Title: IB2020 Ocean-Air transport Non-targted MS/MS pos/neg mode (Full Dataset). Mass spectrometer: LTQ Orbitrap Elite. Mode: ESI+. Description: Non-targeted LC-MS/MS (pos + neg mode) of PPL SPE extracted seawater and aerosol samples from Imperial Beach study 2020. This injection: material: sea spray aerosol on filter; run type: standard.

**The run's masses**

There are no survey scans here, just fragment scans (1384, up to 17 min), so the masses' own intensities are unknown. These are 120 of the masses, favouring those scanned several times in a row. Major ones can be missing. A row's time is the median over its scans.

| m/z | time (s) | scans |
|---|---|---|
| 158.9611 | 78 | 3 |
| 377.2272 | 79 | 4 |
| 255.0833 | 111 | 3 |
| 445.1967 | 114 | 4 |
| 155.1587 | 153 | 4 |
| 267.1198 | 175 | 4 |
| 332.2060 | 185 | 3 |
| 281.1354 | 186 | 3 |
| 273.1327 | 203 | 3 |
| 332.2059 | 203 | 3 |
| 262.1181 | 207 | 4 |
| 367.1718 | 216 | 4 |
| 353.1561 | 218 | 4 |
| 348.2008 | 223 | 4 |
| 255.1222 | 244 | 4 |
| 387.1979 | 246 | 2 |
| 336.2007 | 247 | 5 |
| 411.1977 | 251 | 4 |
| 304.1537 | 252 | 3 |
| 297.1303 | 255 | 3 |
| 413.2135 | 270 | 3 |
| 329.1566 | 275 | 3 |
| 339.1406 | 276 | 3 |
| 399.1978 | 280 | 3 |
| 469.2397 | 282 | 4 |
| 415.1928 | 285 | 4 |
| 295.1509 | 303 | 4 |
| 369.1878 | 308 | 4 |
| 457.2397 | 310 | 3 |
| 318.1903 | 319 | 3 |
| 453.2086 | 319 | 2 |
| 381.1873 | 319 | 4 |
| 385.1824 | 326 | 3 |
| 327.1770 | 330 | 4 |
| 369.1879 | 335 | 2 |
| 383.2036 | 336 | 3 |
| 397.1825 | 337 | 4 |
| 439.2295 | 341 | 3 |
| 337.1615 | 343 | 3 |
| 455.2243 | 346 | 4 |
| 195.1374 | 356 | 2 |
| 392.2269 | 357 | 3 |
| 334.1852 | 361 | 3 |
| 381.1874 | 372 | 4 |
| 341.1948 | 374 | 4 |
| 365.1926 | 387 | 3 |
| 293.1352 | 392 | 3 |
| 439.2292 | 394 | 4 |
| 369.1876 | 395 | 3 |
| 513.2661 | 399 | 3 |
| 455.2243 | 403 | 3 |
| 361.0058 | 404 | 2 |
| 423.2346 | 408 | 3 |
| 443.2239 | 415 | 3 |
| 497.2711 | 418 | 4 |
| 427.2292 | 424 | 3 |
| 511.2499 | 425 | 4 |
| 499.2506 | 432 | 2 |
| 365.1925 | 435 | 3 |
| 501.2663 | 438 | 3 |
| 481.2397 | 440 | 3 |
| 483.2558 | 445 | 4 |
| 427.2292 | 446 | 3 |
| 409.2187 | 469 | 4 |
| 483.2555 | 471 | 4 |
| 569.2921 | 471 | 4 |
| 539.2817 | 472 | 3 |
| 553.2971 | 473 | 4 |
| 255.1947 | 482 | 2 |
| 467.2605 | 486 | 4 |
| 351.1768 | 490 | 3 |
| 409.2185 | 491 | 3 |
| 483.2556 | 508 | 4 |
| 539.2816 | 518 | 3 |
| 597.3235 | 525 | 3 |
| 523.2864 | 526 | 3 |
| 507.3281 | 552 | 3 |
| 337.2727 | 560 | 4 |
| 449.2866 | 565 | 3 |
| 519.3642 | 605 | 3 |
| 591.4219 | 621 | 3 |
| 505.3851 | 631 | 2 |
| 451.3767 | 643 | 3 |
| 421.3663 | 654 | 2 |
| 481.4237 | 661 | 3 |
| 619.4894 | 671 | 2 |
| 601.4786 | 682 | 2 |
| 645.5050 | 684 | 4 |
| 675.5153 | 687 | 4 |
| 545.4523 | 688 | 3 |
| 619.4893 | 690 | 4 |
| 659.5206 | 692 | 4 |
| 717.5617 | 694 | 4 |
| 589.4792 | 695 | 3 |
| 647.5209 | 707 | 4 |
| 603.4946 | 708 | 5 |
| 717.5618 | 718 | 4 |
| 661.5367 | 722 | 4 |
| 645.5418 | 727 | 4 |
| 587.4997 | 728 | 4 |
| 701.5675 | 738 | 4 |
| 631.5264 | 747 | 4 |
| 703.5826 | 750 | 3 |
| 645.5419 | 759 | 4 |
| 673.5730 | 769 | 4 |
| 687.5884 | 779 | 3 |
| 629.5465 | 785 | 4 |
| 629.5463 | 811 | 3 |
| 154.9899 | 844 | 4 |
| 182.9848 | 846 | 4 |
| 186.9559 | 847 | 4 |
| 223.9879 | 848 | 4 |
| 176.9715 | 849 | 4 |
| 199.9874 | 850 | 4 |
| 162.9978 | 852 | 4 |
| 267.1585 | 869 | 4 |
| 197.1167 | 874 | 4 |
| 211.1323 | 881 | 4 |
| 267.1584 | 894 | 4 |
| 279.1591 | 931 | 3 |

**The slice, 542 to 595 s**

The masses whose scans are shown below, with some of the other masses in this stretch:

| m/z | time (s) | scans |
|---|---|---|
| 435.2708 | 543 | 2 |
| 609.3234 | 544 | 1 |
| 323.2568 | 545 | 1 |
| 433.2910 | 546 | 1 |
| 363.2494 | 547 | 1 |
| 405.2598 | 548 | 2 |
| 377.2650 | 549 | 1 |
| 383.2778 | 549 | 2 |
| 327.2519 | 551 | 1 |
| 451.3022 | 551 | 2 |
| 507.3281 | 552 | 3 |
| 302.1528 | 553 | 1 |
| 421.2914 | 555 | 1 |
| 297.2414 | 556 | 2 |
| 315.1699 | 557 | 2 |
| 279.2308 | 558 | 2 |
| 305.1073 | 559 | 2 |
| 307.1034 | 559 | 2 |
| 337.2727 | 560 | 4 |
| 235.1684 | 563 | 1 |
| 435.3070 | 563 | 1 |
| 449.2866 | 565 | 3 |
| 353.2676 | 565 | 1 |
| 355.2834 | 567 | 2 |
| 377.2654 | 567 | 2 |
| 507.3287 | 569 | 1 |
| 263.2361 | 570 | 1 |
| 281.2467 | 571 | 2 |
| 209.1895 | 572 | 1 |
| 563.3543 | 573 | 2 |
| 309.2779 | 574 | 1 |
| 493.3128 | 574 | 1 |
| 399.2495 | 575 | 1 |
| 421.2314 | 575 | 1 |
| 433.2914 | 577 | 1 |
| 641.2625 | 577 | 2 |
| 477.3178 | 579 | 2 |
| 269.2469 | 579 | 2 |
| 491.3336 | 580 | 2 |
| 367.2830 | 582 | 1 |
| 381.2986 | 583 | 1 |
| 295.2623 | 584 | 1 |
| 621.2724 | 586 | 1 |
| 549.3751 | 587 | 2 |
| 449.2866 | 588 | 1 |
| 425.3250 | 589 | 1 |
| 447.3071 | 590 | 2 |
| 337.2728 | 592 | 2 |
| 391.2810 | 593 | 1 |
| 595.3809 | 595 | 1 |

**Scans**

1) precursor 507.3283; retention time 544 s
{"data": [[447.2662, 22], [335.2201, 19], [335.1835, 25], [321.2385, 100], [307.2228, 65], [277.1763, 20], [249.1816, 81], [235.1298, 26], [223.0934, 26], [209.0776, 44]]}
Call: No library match. Formula candidates: C27H48NaO7+, score 0.13.

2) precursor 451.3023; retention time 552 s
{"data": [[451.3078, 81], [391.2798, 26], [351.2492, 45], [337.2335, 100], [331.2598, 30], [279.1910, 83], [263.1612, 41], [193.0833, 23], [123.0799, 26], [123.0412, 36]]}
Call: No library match. Formula candidates: C24H44NaO6+, score 0.40. Neutral losses: C2H4O2 to 391.2798.

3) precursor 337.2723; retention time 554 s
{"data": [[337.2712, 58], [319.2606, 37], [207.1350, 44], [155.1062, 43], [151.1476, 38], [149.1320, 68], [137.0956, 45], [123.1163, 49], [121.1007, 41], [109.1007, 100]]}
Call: Composition C21H37O3+; not identified further.
Fragment ions:
  337.2712 precursor
  319.2606 C21H35O2+ (H2O lost)
  155.1062 C9H15O2+ (C12H22O lost)
  151.1476 C11H19+ (C10H18O3 lost)
  149.1320 C11H17+ (C10H20O3 lost)
  137.0956 C9H13O+
  123.1163 C9H15+
  121.1007 C9H13+
  109.1007 C8H13+

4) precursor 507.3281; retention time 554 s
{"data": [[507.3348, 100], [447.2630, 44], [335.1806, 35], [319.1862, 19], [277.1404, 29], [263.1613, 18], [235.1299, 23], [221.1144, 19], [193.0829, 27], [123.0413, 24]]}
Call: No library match. No formula scored well.

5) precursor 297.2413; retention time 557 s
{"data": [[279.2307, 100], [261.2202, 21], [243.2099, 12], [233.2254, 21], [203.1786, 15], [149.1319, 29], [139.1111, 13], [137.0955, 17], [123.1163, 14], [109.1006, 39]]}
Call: Likely formula C18H32O3 ([M+H]+, ion C18H33O3+).
Fragment ions:
  279.2307 C18H31O2+ (H2O lost)
  261.2202 C18H29O+ (2 H2O lost)
  243.2099 C18H27+ (3 H2O lost)
  233.2254 C17H29+ (CH2O2 + H2O lost)
  203.1786 C15H23+
  149.1319 C11H17+ (C7H16O3 lost)
  139.1111 C9H15O+ (C9H18O2 lost)
  137.0955 C9H13O+ (C9H20O2 lost)
  123.1163 C9H15+ (C9H18O3 lost)
  109.1006 C8H13+ (C10H20O3 lost)

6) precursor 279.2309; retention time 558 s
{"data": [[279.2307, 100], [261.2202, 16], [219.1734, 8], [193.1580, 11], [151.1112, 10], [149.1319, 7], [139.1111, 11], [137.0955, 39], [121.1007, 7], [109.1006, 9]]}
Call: Elutes with scan 5, and the two masses fit one molecule, C18H32O3, as [M+H]+ there and [M+H-H2O]+ here. That would make the ion C18H31O2+.
Fragment ions:
  279.2307 precursor
  261.2202 C18H29O+ (H2O lost)
  219.1734 C15H23O+ (C3H8O lost)
  193.1580 C13H21O+ (C5H10O lost)
  151.1112 C10H15O+ (C8H16O lost)
  149.1319 C11H17+ (C7H14O2 lost)
  139.1111 C9H15O+ (C9H16O lost)
  137.0955 C9H13O+ (C9H18O lost)
  121.1007 C9H13+ (C9H18O2 lost)
  109.1006 C8H13+ (C10H18O2 lost)

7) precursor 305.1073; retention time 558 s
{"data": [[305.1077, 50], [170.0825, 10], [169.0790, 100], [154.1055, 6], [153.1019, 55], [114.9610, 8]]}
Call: Best structure, with high confidence: diazinon, CCOP(=S)(OCC)Oc1cc(C)nc(C(C)C)n1 (C12H21N2O3PS, [M+H]+).
Structure candidates for C12H21N2O3PS [M+H]+, most likely first:
  0.93 diazinon, CCOP(=S)(OCC)Oc1cc(C)nc(C(C)C)n1
  0.07 other
Fragment ions:
  305.1077 precursor
  169.0790 C8H13N2S+ (C4H9O3P lost)
  114.9610 H4O3PS+ (C12H18N2 lost)

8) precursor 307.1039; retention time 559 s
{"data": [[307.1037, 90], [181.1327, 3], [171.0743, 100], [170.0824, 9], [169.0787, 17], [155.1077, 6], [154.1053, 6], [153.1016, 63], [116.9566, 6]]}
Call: Ion formula probably C12H22N2O3PS+. What was isolated is the M+2 isotope of that ion.

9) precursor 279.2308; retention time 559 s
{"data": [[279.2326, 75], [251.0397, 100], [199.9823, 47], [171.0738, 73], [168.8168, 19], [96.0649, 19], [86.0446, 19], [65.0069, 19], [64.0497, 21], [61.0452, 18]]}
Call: Appears at about the same time as scan 5, and together they fit one molecule, C18H32O3, as [M+H]+ there and [M+H-H2O]+ here. That would make the ion C18H31O2+.

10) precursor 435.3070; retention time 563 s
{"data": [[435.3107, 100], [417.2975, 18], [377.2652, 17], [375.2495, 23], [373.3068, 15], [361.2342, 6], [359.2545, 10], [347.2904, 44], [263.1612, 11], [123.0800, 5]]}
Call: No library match. Formula candidates: C21H43N2O7+, score 0.57; C24H44NaO5+, score 0.16. The first would be C21H42N2O7 as [M+H]+. If C21H43N2O7+: assigned ions: 417.2975 C21H41N2O6+, 377.2652 C18H37N2O6+, 375.2495 C18H35N2O6+, 373.3068 C20H41N2O4+, 361.2342 C17H33N2O6+, 359.2545 C18H35N2O5+, 347.2904 C18H39N2O4+, 263.1612 C11H23N2O5+. Neutral losses: H2O to 417.2975.

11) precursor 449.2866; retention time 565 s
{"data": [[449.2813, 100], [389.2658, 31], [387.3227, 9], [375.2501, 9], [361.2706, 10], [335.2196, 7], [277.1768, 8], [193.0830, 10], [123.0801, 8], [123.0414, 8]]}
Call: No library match. Formula candidates: C24H42NaO6+, score 0.08. Neutral losses: C2H4O2 to 389.2658.

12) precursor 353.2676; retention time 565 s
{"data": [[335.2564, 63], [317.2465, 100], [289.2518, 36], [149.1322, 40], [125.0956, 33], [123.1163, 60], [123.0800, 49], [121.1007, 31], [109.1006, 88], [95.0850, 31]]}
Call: Likely formula C21H36O4 ([M+H]+, ion C21H37O4+).
Fragment ions:
  335.2564 C21H35O3+ (H2O lost)
  317.2465 C21H33O2+ (2 H2O lost)
  289.2518 C20H33O+ (CH2O2 + H2O lost)
  149.1322 C11H17+
  125.0956 C8H13O+
  123.1163 C9H15+
  121.1007 C9H13+
  109.1006 C8H13+
  95.0850 C7H11+

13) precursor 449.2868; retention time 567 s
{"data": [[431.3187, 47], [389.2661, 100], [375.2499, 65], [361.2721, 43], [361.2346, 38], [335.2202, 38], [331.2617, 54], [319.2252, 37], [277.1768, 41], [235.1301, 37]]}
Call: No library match. Formula candidates: C24H42NaO6+, score 0.11. Neutral losses: C2H4O2 to 389.2661.

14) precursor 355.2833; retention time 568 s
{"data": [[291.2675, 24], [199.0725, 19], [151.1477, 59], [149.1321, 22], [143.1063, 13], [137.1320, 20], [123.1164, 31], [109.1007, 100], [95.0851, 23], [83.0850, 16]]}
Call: Likely formula C21H38O4 ([M+H]+, ion C21H39O4+).
Fragment ions:
  291.2675 C20H35O+ (CH2O2 + H2O lost)
  151.1477 C11H19+
  149.1321 C11H17+
  143.1063 C8H15O2+
  137.1320 C10H17+
  123.1164 C9H15+
  109.1007 C8H13+
  95.0851 C7H11+
  83.0850 C6H11+

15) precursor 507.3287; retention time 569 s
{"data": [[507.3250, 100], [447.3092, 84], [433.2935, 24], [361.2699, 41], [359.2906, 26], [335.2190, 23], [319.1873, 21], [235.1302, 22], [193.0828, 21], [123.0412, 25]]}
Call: Ion formula probably C27H48NaO7+. Another ion of the same compound would help confirm this.
Fragment ions:
  507.3250 precursor
  361.2699 C21H38NaO3+ (C6H10O4 lost)
  319.1873 C17H28NaO4+ (C10H20O3 lost)
  235.1302 C12H20NaO3+
  193.0828 C9H14NaO3+

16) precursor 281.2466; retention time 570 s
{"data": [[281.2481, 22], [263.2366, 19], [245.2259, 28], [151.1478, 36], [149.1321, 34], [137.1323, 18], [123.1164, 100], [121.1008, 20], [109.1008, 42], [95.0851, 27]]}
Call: Composition C18H33O2+; not identified further.
Fragment ions:
  281.2481 precursor
  263.2366 C18H31O+ (H2O lost)
  245.2259 C18H29+ (2 H2O lost)
  151.1478 C11H19+ (C7H14O2 lost)
  149.1321 C11H17+ (C7H16O2 lost)
  137.1323 C10H17+ (C8H16O2 lost)
  123.1164 C9H15+ (C9H18O2 lost)
  121.1008 C9H13+ (C9H20O2 lost)
  109.1008 C8H13+ (C10H20O2 lost)
  95.0851 C7H11+ (C11H22O2 lost)

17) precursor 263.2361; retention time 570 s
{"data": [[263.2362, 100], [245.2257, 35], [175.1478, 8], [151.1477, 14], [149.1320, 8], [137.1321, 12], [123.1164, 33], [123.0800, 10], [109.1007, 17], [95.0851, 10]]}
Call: Composition C18H31O+; not identified further. Likely class: Fatty Acyls.
Fragment ions:
  263.2362 precursor
  245.2257 C18H29+ (H2O lost)
  175.1478 C13H19+ (C5H12O lost)
  151.1477 C11H19+ (C7H12O lost)
  149.1320 C11H17+ (C7H14O lost)
  137.1321 C10H17+ (C8H14O lost)
  123.1164 C9H15+ (C9H16O lost)
  109.1007 C8H13+ (C10H18O lost)
  95.0851 C7H11+ (C11H20O lost)

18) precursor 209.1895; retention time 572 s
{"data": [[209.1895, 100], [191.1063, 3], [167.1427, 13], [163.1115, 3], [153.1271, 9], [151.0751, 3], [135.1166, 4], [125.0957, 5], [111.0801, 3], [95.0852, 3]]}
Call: Composition C14H25O+; not identified further. Likely class: Organooxygen compounds.
Structure candidates for C14H26O2 [M+H-H2O]+, most likely first:
  0.20 2,4,7,9-Tetramethyl-5-decyne-4,7-diol, CC(C)CC(C)(O)C#CC(C)(O)CC(C)C
  0.80 other
Fragment ions:
  209.1895 precursor
  167.1427 C11H19O+ (C3H6 lost)
  153.1271 C10H17O+ (C4H8 lost)
  135.1166 C10H15+ (C4H10O lost)
  125.0957 C8H13O+ (C6H12 lost)
  111.0801 C7H11O+ (C7H14 lost)
  95.0852 C7H11+ (C7H14O lost)

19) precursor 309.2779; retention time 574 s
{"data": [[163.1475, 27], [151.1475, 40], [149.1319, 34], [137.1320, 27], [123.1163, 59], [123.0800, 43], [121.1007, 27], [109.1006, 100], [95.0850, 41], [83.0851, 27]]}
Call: Likely formula C20H36O2 ([M+H]+, ion C20H37O2+).
Fragment ions:
  163.1475 C12H19+ (C8H18O2 lost)
  151.1475 C11H19+ (C9H18O2 lost)
  149.1319 C11H17+ (C9H20O2 lost)
  137.1320 C10H17+ (C10H20O2 lost)
  123.1163 C9H15+ (C11H22O2 lost)
  121.1007 C9H13+ (C11H24O2 lost)
  109.1006 C8H13+
  95.0850 C7H11+
  83.0851 C6H11+

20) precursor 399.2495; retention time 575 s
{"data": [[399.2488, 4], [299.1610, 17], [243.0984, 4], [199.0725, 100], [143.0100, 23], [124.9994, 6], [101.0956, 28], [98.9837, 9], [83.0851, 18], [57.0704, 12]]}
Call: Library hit: Tri(butoxyethyl)phosphate; C18H39O7P; [M+H]+; CCCCOCCOP(=O)(OCCOCCCC)OCCOCCCC. (Organic acids and derivatives > Organic phosphoric acids and derivatives).
Fragment ions:
  399.2488 precursor
  299.1610 C12H28O6P+ (C6H12O lost)
  243.0984 C8H20O6P+ (C10H20O lost)
  199.0725 C6H16O5P+
  143.0100 C2H8O5P+
  124.9994 C2H6O4P+
  101.0956 C6H13O+
  98.9837 H4O4P+
  83.0851 C6H11+
  57.0704 C4H9+

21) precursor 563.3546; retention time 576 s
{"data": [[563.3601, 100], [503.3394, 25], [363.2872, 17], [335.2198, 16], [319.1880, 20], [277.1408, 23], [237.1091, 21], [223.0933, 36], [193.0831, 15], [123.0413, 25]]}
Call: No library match. No formula scored well.

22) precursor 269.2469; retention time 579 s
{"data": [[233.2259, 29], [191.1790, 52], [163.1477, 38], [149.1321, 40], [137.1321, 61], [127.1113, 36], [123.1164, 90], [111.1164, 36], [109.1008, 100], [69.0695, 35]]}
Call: Likely formula C17H32O2 ([M+H]+, ion C17H33O2+).
Structure candidates for C17H32O2 [M+H]+, most likely first:
  0.16 CC(O)CC1C(C)(O)CCC2C(C)(C)CCCC21C
  0.84 other
Fragment ions:
  233.2259 C17H29+ (2 H2O lost)
  191.1790 C14H23+
  137.1321 C10H17+ (C7H16O2 lost)
  127.1113 C8H15O+ (C9H18O lost)
  123.1164 C9H15+ (C8H18O2 lost)
  111.1164 C8H15+ (C9H18O2 lost)
  109.1008 C8H13+ (C9H20O2 lost)
  69.0695 C5H9+

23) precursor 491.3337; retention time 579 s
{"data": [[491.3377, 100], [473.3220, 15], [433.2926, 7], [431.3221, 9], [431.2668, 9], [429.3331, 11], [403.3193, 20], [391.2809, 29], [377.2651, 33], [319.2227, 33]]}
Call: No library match. Formula candidates: C27H48NaO6+, score 0.27. Neutral losses: H2O to 473.3220.

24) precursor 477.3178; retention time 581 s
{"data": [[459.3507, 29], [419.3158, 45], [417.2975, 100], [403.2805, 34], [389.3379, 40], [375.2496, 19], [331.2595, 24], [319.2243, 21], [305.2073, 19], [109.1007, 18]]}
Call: Ion formula probably C26H46NaO6+.
Fragment ions:
  419.3158 C26H43O4+
  331.2595 C20H36NaO2+ (C6H10O4 lost)
  305.2073 C17H30NaO3+ (C9H16O3 lost)
  109.1007 C8H13+

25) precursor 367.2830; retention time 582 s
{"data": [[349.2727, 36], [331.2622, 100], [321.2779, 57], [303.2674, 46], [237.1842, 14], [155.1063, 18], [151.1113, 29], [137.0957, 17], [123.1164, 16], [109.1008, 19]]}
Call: Composition C22H39O4+; not identified further.
Fragment ions:
  349.2727 C22H37O3+ (H2O lost)
  331.2622 C22H35O2+ (2 H2O lost)
  321.2779 C21H37O2+ (CH2O2 lost)
  303.2674 C21H35O+ (CH2O2 + H2O lost)
  237.1842 C15H25O2+ (C7H14O2 lost)
  155.1063 C9H15O2+
  151.1113 C10H15O+
  137.0957 C9H13O+
  123.1164 C9H15+
  109.1008 C8H13+

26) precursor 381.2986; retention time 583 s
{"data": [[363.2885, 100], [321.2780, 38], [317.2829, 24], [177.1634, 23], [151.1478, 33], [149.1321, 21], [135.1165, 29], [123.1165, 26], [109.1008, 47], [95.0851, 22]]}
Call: Composition C23H41O4+; not identified further.
Fragment ions:
  363.2885 C23H39O3+ (H2O lost)
  321.2780 C21H37O2+ (C2H4O2 lost)
  317.2829 C22H37O+ (CH2O2 + H2O lost)
  177.1634 C13H21+
  151.1478 C11H19+
  149.1321 C11H17+
  135.1165 C10H15+
  123.1165 C9H15+
  109.1008 C8H13+
  95.0851 C7H11+

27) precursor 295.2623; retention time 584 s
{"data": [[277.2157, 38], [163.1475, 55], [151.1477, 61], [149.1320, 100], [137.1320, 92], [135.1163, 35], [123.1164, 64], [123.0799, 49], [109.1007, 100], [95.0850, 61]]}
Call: Composition C19H35O2+; not identified further.
Fragment ions:
  163.1475 C12H19+ (C7H16O2 lost)
  151.1477 C11H19+ (C8H16O2 lost)
  149.1320 C11H17+ (C8H18O2 lost)
  137.1320 C10H17+ (C9H18O2 lost)
  135.1163 C10H15+ (C9H20O2 lost)
  123.1164 C9H15+ (C10H20O2 lost)
  109.1007 C8H13+ (C11H22O2 lost)
  95.0850 C7H11+

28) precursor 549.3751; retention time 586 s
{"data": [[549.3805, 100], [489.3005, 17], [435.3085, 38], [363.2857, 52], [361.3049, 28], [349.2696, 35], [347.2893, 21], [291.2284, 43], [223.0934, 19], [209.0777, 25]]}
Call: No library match. Formula candidates: C30H54NaO7+, score 0.62. The first would be C30H54O7 as [M+Na]+. If C30H54NaO7+: assigned product ions: 361.3049 C22H42NaO2+, 349.2696 C20H38NaO3+, 347.2893 C21H40NaO2+, 291.2284 C17H32NaO2+, 223.0934 C10H16NaO4+, 209.0777 C9H14NaO4+.

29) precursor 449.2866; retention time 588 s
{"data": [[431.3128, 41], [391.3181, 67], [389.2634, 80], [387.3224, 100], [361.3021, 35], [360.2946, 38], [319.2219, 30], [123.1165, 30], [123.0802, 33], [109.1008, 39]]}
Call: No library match. No formula scored well. Neutral losses: C2H4O2 to 389.2634. Fragments with one fitting formula: 123.1165 C9H15+, 109.1008 C8H13+.

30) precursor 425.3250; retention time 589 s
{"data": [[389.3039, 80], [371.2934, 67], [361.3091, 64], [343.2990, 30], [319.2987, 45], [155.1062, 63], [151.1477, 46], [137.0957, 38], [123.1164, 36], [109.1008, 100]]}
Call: Likely formula C25H44O5 ([M+H]+, ion C25H45O5+).
Fragment ions:
  389.3039 C25H41O3+ (2 H2O lost)
  371.2934 C25H39O2+ (3 H2O lost)
  361.3091 C24H41O2+ (CH2O2 + H2O lost)
  343.2990 C24H39O+
  319.2987 C22H39O+ (C3H6O4 lost)
  155.1062 C9H15O2+
  151.1477 C11H19+
  137.0957 C9H13O+
  123.1164 C9H15+
  109.1008 C8H13+

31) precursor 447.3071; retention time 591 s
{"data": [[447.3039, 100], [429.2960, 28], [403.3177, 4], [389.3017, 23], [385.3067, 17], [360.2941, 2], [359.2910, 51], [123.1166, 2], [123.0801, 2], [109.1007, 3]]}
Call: Appears at about the same time as scan 30, and together they fit one molecule, C25H44O5, as [M+H]+ there and [M+Na]+ here. That would make the ion C25H44NaO5+.
Fragment ions:
  447.3039 precursor
  429.2960 C25H42NaO4+ (H2O lost)
  403.3177 C24H44NaO3+ (CO2 lost)
  385.3067 C24H42NaO2+ (CH2O3 lost)
  123.1166 C9H15+
  109.1007 C8H13+

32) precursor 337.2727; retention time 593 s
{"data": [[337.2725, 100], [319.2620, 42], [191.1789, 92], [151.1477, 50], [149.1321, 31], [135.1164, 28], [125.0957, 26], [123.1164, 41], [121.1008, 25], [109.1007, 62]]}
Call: Composition C21H37O3+; not identified further.
Fragment ions:
  337.2725 precursor
  319.2620 C21H35O2+ (H2O lost)
  191.1789 C14H23+ (C7H14O3 lost)
  151.1477 C11H19+ (C10H18O3 lost)
  149.1321 C11H17+ (C10H20O3 lost)
  135.1164 C10H15+
  125.0957 C8H13O+
  123.1164 C9H15+
  121.1008 C9H13+
  109.1007 C8H13+

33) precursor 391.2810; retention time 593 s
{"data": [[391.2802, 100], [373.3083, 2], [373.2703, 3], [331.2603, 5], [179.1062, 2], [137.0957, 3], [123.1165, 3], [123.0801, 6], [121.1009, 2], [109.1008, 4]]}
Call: Likely formula C22H40O4 ([M+Na]+, ion C22H40NaO4+).
Fragment ions:
  391.2802 precursor
  373.2703 C22H38NaO3+ (H2O lost)
  331.2603 C20H36NaO2+ (C2H4O2 lost)
  179.1062 C11H15O2+
  137.0957 C9H13O+
  123.1165 C9H15+
  121.1009 C9H13+
  109.1008 C8H13+

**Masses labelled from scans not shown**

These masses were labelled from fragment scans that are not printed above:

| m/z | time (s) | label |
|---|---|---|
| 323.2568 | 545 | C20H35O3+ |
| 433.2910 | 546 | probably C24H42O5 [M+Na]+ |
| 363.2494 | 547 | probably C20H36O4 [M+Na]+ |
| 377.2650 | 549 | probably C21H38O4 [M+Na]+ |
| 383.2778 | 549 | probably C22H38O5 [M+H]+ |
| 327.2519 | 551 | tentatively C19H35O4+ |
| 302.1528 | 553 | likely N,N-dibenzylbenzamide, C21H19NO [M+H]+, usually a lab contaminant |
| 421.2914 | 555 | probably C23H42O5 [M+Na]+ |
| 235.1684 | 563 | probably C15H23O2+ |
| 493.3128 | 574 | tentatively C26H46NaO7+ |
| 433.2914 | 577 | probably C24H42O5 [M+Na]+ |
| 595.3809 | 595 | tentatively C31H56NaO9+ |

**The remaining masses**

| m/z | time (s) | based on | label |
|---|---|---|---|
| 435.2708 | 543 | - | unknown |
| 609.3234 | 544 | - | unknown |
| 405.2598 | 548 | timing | probably [M+Na]+ of the molecule that gives 383.2778 (C22H38O5) |
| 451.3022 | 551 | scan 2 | unknown |
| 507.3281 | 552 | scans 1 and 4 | unknown |
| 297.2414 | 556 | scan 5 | probably C18H32O3 [M+H]+ |
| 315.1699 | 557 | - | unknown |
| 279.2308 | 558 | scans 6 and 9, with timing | probably [M+H-H2O]+ of the molecule that gives 297.2414 (C18H32O3) |
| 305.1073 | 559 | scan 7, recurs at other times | diazinon, C12H21N2O3PS [M+H]+ (perhaps background, or a peak's tail) |
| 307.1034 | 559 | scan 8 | perhaps an isotope peak of C12H22N2O3PS+ |
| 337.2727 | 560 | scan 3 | C21H37O3+ |
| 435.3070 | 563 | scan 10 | unknown |
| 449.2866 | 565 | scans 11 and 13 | unknown |
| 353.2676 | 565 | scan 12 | probably C21H36O4 [M+H]+ |
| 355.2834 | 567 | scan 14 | probably C21H38O4 [M+H]+ |
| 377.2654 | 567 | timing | probably [M+Na]+ of the molecule that gives 355.2834 (C21H38O4) |
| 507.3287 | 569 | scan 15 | tentatively C27H48NaO7+ |
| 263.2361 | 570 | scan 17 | C18H31O+ |
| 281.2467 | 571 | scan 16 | C18H33O2+ |
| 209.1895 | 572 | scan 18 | C14H25O+ |
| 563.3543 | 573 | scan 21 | unknown |
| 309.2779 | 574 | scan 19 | probably C20H36O2 [M+H]+ |
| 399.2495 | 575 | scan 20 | putatively Tri(butoxyethyl)phosphate, C18H39O7P [M+H]+, usually a lab contaminant |
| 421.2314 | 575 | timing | probably [M+Na]+ of the molecule that gives 399.2495 (putatively Tri(butoxyethyl)phosphate), usually a lab contaminant |
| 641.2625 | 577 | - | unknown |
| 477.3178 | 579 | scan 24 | tentatively C26H46NaO6+ |
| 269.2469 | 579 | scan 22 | probably C17H32O2 [M+H]+ |
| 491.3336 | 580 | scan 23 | unknown |
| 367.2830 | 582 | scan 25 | C22H39O4+ |
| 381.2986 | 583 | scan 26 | C23H41O4+ |
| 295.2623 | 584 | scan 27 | C19H35O2+ |
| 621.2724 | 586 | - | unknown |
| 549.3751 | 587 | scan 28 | unknown |
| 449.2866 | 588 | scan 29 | unknown |
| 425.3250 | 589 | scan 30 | probably C25H44O5 [M+H]+ |
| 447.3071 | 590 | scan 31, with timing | probably [M+Na]+ of the molecule that gives 425.3250 (C25H44O5) |
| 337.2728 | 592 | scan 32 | C21H37O3+ |
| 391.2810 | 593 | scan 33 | probably C22H40O4 [M+Na]+ |

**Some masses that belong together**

- At 549 s, 2 masses probably come from one molecule, C22H38O5: 383.2778 [M+H]+ and 405.2598 [M+Na]+.
- At 556 s, 2 masses probably come from one molecule, C18H32O3: 297.2414 [M+H]+ and 279.2308 [M+H-H2O]+.
- At 567 s, 2 masses probably come from one molecule, C21H38O4: 355.2834 [M+H]+ and 377.2654 [M+Na]+.
- At 575 s, 2 masses probably come from one molecule, putatively Tri(butoxyethyl)phosphate (C18H39O7P), usually a lab contaminant: 399.2495 [M+H]+ and 421.2314 [M+Na]+.
- At 589 s, 2 masses probably come from one molecule, C25H44O5: 425.3250 [M+H]+ and 447.3071 [M+Na]+.